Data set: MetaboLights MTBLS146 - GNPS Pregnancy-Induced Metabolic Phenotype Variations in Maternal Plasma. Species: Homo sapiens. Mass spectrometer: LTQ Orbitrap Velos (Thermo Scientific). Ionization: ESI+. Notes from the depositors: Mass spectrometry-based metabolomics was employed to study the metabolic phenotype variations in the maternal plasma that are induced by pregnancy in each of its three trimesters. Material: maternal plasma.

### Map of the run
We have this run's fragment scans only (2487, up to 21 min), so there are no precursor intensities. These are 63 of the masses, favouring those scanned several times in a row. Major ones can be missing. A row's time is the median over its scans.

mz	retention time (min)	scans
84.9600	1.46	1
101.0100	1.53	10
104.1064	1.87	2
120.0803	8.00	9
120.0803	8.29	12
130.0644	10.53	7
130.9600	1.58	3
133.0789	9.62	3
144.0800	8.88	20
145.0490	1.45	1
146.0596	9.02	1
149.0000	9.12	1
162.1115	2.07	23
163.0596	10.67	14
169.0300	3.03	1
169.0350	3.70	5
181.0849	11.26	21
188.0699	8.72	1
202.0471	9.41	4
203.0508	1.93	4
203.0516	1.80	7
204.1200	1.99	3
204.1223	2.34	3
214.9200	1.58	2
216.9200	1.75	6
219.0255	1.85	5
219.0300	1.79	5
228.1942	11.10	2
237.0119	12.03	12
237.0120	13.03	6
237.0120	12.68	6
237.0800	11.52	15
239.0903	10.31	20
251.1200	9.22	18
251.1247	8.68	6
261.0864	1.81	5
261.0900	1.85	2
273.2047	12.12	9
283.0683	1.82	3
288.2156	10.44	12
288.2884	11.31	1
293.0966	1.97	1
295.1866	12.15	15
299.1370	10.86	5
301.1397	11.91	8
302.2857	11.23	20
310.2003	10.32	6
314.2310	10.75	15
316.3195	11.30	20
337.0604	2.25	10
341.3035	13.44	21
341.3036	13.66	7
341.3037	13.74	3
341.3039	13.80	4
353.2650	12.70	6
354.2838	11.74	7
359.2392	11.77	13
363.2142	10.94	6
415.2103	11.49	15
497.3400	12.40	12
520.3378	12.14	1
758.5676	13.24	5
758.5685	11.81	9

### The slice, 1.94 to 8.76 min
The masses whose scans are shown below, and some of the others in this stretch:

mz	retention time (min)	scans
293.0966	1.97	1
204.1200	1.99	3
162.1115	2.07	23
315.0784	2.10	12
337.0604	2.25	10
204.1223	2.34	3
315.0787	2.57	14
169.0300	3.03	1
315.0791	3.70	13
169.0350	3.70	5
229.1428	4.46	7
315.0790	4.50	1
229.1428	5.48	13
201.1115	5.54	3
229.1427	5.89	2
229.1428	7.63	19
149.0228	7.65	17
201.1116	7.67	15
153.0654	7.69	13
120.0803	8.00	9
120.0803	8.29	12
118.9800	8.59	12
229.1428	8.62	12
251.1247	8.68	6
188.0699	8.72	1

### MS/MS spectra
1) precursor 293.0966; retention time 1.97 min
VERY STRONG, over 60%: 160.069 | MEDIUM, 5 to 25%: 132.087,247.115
Composition C10H17N2O8+; not identified further. A better scan would help confirm this.

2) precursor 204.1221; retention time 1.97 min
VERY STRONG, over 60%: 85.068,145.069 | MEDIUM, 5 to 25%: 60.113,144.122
Ion formula probably C9H18NO4+. A better scan would help confirm this. Some main peaks are unassigned, so the spectrum may be mixed.

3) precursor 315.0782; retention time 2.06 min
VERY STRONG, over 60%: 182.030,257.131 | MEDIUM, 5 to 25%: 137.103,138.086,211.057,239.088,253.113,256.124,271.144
Ion formula probably C10H16N2NaO8+. A better scan would help confirm this. Some main peaks are unassigned, so the spectrum may be mixed.

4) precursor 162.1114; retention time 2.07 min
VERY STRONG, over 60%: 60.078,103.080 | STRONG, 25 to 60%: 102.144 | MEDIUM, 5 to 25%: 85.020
Ion formula probably C7H16NO3+. A better scan would help confirm this. Some main peaks are unassigned, so the spectrum may be mixed.

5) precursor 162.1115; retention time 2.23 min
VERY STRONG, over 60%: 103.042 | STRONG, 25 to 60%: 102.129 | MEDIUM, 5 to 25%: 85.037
Ion formula probably C7H16NO3+. Some main peaks are unassigned, so the spectrum may be mixed.

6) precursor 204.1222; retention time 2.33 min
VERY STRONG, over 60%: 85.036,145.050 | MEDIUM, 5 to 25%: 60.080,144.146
Ion formula probably C9H18NO4+. A better scan would help confirm this.
Peak assignments:
- 60.080 C3H10N+
- 145.050 C6H9O4+ (loss of C3H9N)

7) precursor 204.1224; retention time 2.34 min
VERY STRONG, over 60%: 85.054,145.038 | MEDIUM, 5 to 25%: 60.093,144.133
Composition C9H18NO4+; not identified further. A better scan would help confirm this. Some main peaks are unassigned, so the spectrum may be mixed.

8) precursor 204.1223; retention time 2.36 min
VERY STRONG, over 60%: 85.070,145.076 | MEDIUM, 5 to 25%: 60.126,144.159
Composition C9H18NO4+; not identified further. A better scan would help confirm this. Some main peaks are unassigned, so the spectrum may be mixed.

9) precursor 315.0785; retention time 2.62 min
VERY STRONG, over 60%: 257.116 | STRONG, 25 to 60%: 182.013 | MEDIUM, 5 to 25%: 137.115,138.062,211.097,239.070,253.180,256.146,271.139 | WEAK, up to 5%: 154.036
Ion formula probably C10H16N2NaO8+. A better scan would help confirm this. Some main peaks are unassigned, so the spectrum may be mixed.

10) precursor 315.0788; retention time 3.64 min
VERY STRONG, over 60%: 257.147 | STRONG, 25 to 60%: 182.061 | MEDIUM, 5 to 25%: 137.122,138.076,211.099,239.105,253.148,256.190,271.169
Ion formula probably C10H16N2NaO8+. A better scan would help confirm this. Some main peaks are unassigned, so the spectrum may be mixed.

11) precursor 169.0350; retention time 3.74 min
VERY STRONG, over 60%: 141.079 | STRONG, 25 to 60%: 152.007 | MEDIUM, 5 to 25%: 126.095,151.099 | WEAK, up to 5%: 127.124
Ion formula probably C5H5N4O3+. A better scan would help confirm this. Some main peaks are unassigned, so the spectrum may be mixed.

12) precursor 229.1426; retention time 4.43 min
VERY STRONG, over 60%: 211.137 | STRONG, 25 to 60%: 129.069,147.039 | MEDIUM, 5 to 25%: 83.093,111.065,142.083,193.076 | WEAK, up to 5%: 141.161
Ion formula probably C12H21O4+. A better scan would help confirm this. Some main peaks are unassigned, so the spectrum may be mixed.

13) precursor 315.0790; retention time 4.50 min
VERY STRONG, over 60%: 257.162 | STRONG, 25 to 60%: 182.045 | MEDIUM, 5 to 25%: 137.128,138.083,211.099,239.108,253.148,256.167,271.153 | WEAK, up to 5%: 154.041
Composition C10H16N2NaO8+; not identified further. A better scan would help confirm this. Some main peaks are unassigned, so the spectrum may be mixed.

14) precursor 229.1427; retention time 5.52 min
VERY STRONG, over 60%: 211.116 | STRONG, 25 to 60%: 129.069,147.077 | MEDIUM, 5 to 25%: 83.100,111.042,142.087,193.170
Ion formula probably C12H21O4+. A better scan would help confirm this. Some main peaks are unassigned, so the spectrum may be mixed.

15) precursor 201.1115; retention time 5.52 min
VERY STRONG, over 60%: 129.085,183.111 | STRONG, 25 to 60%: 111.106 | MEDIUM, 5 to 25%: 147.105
Ion formula probably C10H17O4+. A better scan would help confirm this. Some main peaks are unassigned, so the spectrum may be mixed.

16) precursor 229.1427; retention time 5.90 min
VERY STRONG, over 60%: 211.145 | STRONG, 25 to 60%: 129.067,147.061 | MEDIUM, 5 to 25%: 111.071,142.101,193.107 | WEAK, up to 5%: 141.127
Composition C12H21O4+; not identified further. A better scan would help confirm this. Some main peaks are unassigned, so the spectrum may be mixed.

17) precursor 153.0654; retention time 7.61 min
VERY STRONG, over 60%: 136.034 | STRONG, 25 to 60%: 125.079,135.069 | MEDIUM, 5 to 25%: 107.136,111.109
Ion formula probably C7H9N2O2+. Some main peaks are unassigned, so the spectrum may be mixed.

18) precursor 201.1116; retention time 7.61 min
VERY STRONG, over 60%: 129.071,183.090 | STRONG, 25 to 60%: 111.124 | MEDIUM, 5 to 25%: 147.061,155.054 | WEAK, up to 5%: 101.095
Ion formula probably C10H17O4+. A better scan would help confirm this. Some main peaks are unassigned, so the spectrum may be mixed.

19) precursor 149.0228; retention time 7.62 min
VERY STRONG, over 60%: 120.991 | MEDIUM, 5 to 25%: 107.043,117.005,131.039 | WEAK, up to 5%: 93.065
Ion formula probably C8H5O3+. A better scan would help confirm this.

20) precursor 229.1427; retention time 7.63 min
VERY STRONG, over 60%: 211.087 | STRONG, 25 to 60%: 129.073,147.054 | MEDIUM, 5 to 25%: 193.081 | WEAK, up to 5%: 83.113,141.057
Composition C12H21O4+; not identified further. A better scan would help confirm this. Some main peaks are unassigned, so the spectrum may be mixed.

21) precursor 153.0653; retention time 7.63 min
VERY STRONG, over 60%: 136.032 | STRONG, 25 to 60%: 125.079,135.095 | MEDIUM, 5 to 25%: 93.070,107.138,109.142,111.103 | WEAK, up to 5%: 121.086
Ion formula probably C7H9N2O2+. Some main peaks are unassigned, so the spectrum may be mixed.

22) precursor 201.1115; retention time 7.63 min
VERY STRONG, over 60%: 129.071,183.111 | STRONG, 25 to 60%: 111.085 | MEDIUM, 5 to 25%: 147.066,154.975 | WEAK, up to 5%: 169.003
Ion formula probably C10H17O4+. A better scan would help confirm this. Some main peaks are unassigned, so the spectrum may be mixed.

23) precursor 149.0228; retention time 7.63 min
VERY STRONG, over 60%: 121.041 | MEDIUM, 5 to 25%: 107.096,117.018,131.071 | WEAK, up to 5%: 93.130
Ion formula probably C8H5O3+. A better scan would help confirm this. Some main peaks are unassigned, so the spectrum may be mixed.

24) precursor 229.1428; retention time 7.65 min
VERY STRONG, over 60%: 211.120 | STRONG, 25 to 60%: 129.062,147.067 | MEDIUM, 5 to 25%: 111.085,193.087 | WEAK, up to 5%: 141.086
Ion formula probably C12H21O4+. A better scan would help confirm this. Some main peaks are unassigned, so the spectrum may be mixed.

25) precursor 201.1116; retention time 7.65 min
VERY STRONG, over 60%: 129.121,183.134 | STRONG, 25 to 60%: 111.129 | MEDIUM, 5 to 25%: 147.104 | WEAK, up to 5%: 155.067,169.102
Ion formula probably C10H17O4+. A better scan would help confirm this. Some main peaks are unassigned, so the spectrum may be mixed.

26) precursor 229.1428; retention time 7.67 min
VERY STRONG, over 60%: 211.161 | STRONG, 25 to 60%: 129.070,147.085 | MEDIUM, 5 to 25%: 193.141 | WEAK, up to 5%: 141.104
Ion formula probably C12H21O4+. A better scan would help confirm this. Some main peaks are unassigned, so the spectrum may be mixed.

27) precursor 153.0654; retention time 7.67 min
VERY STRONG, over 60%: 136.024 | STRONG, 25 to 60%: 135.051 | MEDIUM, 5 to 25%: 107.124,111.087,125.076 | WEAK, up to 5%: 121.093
Ion formula probably C7H9N2O2+. A better scan would help confirm this. Some main peaks are unassigned, so the spectrum may be mixed.

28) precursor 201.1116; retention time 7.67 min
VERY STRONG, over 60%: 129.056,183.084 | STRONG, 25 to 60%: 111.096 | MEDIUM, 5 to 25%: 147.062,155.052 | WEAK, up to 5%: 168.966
Ion formula probably C10H17O4+. A better scan would help confirm this. Some main peaks are unassigned, so the spectrum may be mixed.

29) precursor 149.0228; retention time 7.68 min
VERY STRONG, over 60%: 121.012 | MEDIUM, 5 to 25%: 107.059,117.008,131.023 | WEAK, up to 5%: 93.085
Ion formula probably C8H5O3+. A better scan would help confirm this. Some main peaks are unassigned, so the spectrum may be mixed.

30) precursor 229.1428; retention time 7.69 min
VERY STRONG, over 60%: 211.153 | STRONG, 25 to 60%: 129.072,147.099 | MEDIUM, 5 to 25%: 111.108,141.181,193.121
Ion formula probably C12H21O4+. A better scan would help confirm this. Some main peaks are unassigned, so the spectrum may be mixed.

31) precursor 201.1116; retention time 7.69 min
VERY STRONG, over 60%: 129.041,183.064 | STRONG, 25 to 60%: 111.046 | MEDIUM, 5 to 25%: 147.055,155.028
Ion formula probably C10H17O4+. A better scan would help confirm this. Some main peaks are unassigned, so the spectrum may be mixed.

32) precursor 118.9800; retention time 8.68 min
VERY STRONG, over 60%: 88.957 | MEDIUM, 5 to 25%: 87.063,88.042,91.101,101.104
Likely inorganic or metal-containing ion. A better scan would help confirm this.

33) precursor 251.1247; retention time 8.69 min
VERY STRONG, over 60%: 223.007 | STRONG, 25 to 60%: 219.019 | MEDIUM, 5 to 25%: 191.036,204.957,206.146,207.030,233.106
Ion formula probably C12H20NaO4+. This ion alone may not settle the call. Some main peaks are unassigned, so the spectrum may be mixed.

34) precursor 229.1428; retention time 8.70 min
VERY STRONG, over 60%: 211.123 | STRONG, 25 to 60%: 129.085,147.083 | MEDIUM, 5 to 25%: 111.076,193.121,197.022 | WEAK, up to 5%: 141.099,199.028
Ion formula probably C12H21O4+. A better scan would help confirm this. Some main peaks are unassigned, so the spectrum may be mixed.

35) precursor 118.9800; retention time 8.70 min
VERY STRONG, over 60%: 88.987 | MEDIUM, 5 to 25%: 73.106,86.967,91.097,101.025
Likely inorganic or metal-containing ion. A better scan would help confirm this.

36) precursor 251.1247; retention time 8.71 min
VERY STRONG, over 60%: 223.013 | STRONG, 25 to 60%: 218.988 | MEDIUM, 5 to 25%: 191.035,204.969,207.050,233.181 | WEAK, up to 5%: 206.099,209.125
Ion formula probably C12H20NaO4+. This ion alone may not settle the call. Some main peaks are unassigned, so the spectrum may be mixed.

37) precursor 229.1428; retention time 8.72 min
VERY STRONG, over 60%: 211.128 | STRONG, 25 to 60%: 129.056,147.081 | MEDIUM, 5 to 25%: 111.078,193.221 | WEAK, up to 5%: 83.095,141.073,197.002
C12H21O4+; most likely C12H20O4 as [M+H]+. No structure assigned. Some main peaks are unassigned, so the spectrum may be mixed.

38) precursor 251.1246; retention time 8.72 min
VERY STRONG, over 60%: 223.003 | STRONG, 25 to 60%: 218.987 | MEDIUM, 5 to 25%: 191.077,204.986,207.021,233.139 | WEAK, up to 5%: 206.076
Ion formula probably C12H20NaO4+. This ion alone may not settle the call. Some main peaks are unassigned, so the spectrum may be mixed.

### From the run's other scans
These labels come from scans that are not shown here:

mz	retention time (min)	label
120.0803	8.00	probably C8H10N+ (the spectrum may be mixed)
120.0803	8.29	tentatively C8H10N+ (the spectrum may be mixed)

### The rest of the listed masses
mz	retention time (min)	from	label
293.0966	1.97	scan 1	probably C10H17N2O8+
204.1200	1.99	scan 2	tentatively C9H18NO4+ (the spectrum may be mixed)
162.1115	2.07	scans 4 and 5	tentatively C7H16NO3+ (the spectrum may be mixed)
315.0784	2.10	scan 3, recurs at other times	tentatively C10H16N2NaO8+ (the spectrum may be mixed) (perhaps background, or a peak's tail)
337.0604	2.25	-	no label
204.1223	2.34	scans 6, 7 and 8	tentatively C9H18NO4+
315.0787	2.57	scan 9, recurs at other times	tentatively C10H16N2NaO8+ (the spectrum may be mixed) (perhaps background, or a peak's tail)
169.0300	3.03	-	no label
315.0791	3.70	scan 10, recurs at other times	tentatively C10H16N2NaO8+ (the spectrum may be mixed) (perhaps background, or a peak's tail)
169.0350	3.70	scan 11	tentatively C5H5N4O3+ (the spectrum may be mixed)
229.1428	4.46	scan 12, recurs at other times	tentatively C12H21O4+ (the spectrum may be mixed) (perhaps background, or a peak's tail)
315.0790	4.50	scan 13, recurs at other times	probably C10H16N2NaO8+ (the spectrum may be mixed) (perhaps background, or a peak's tail)
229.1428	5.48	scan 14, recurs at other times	tentatively C12H21O4+ (the spectrum may be mixed) (perhaps background, or a peak's tail)
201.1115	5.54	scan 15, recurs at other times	tentatively C10H17O4+ (the spectrum may be mixed) (perhaps background, or a peak's tail)
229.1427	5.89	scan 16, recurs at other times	probably C12H21O4+ (the spectrum may be mixed) (perhaps background, or a peak's tail)
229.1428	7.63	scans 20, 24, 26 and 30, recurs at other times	probably C12H21O4+ (the spectrum may be mixed) (perhaps background, or a peak's tail)
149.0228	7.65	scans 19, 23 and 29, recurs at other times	tentatively C8H5O3+ (perhaps background, or a peak's tail)
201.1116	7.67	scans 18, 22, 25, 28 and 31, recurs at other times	tentatively C10H17O4+ (the spectrum may be mixed) (perhaps background, or a peak's tail)
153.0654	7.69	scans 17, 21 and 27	tentatively C7H9N2O2+ (the spectrum may be mixed)
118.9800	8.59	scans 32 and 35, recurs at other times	probably an inorganic or metal-containing ion (perhaps background, or a peak's tail)
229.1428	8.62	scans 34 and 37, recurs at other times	probably C12H20O4 [M+H]+ (the spectrum may be mixed) (perhaps background, or a peak's tail)
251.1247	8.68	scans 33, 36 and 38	tentatively C12H20NaO4+ (the spectrum may be mixed)
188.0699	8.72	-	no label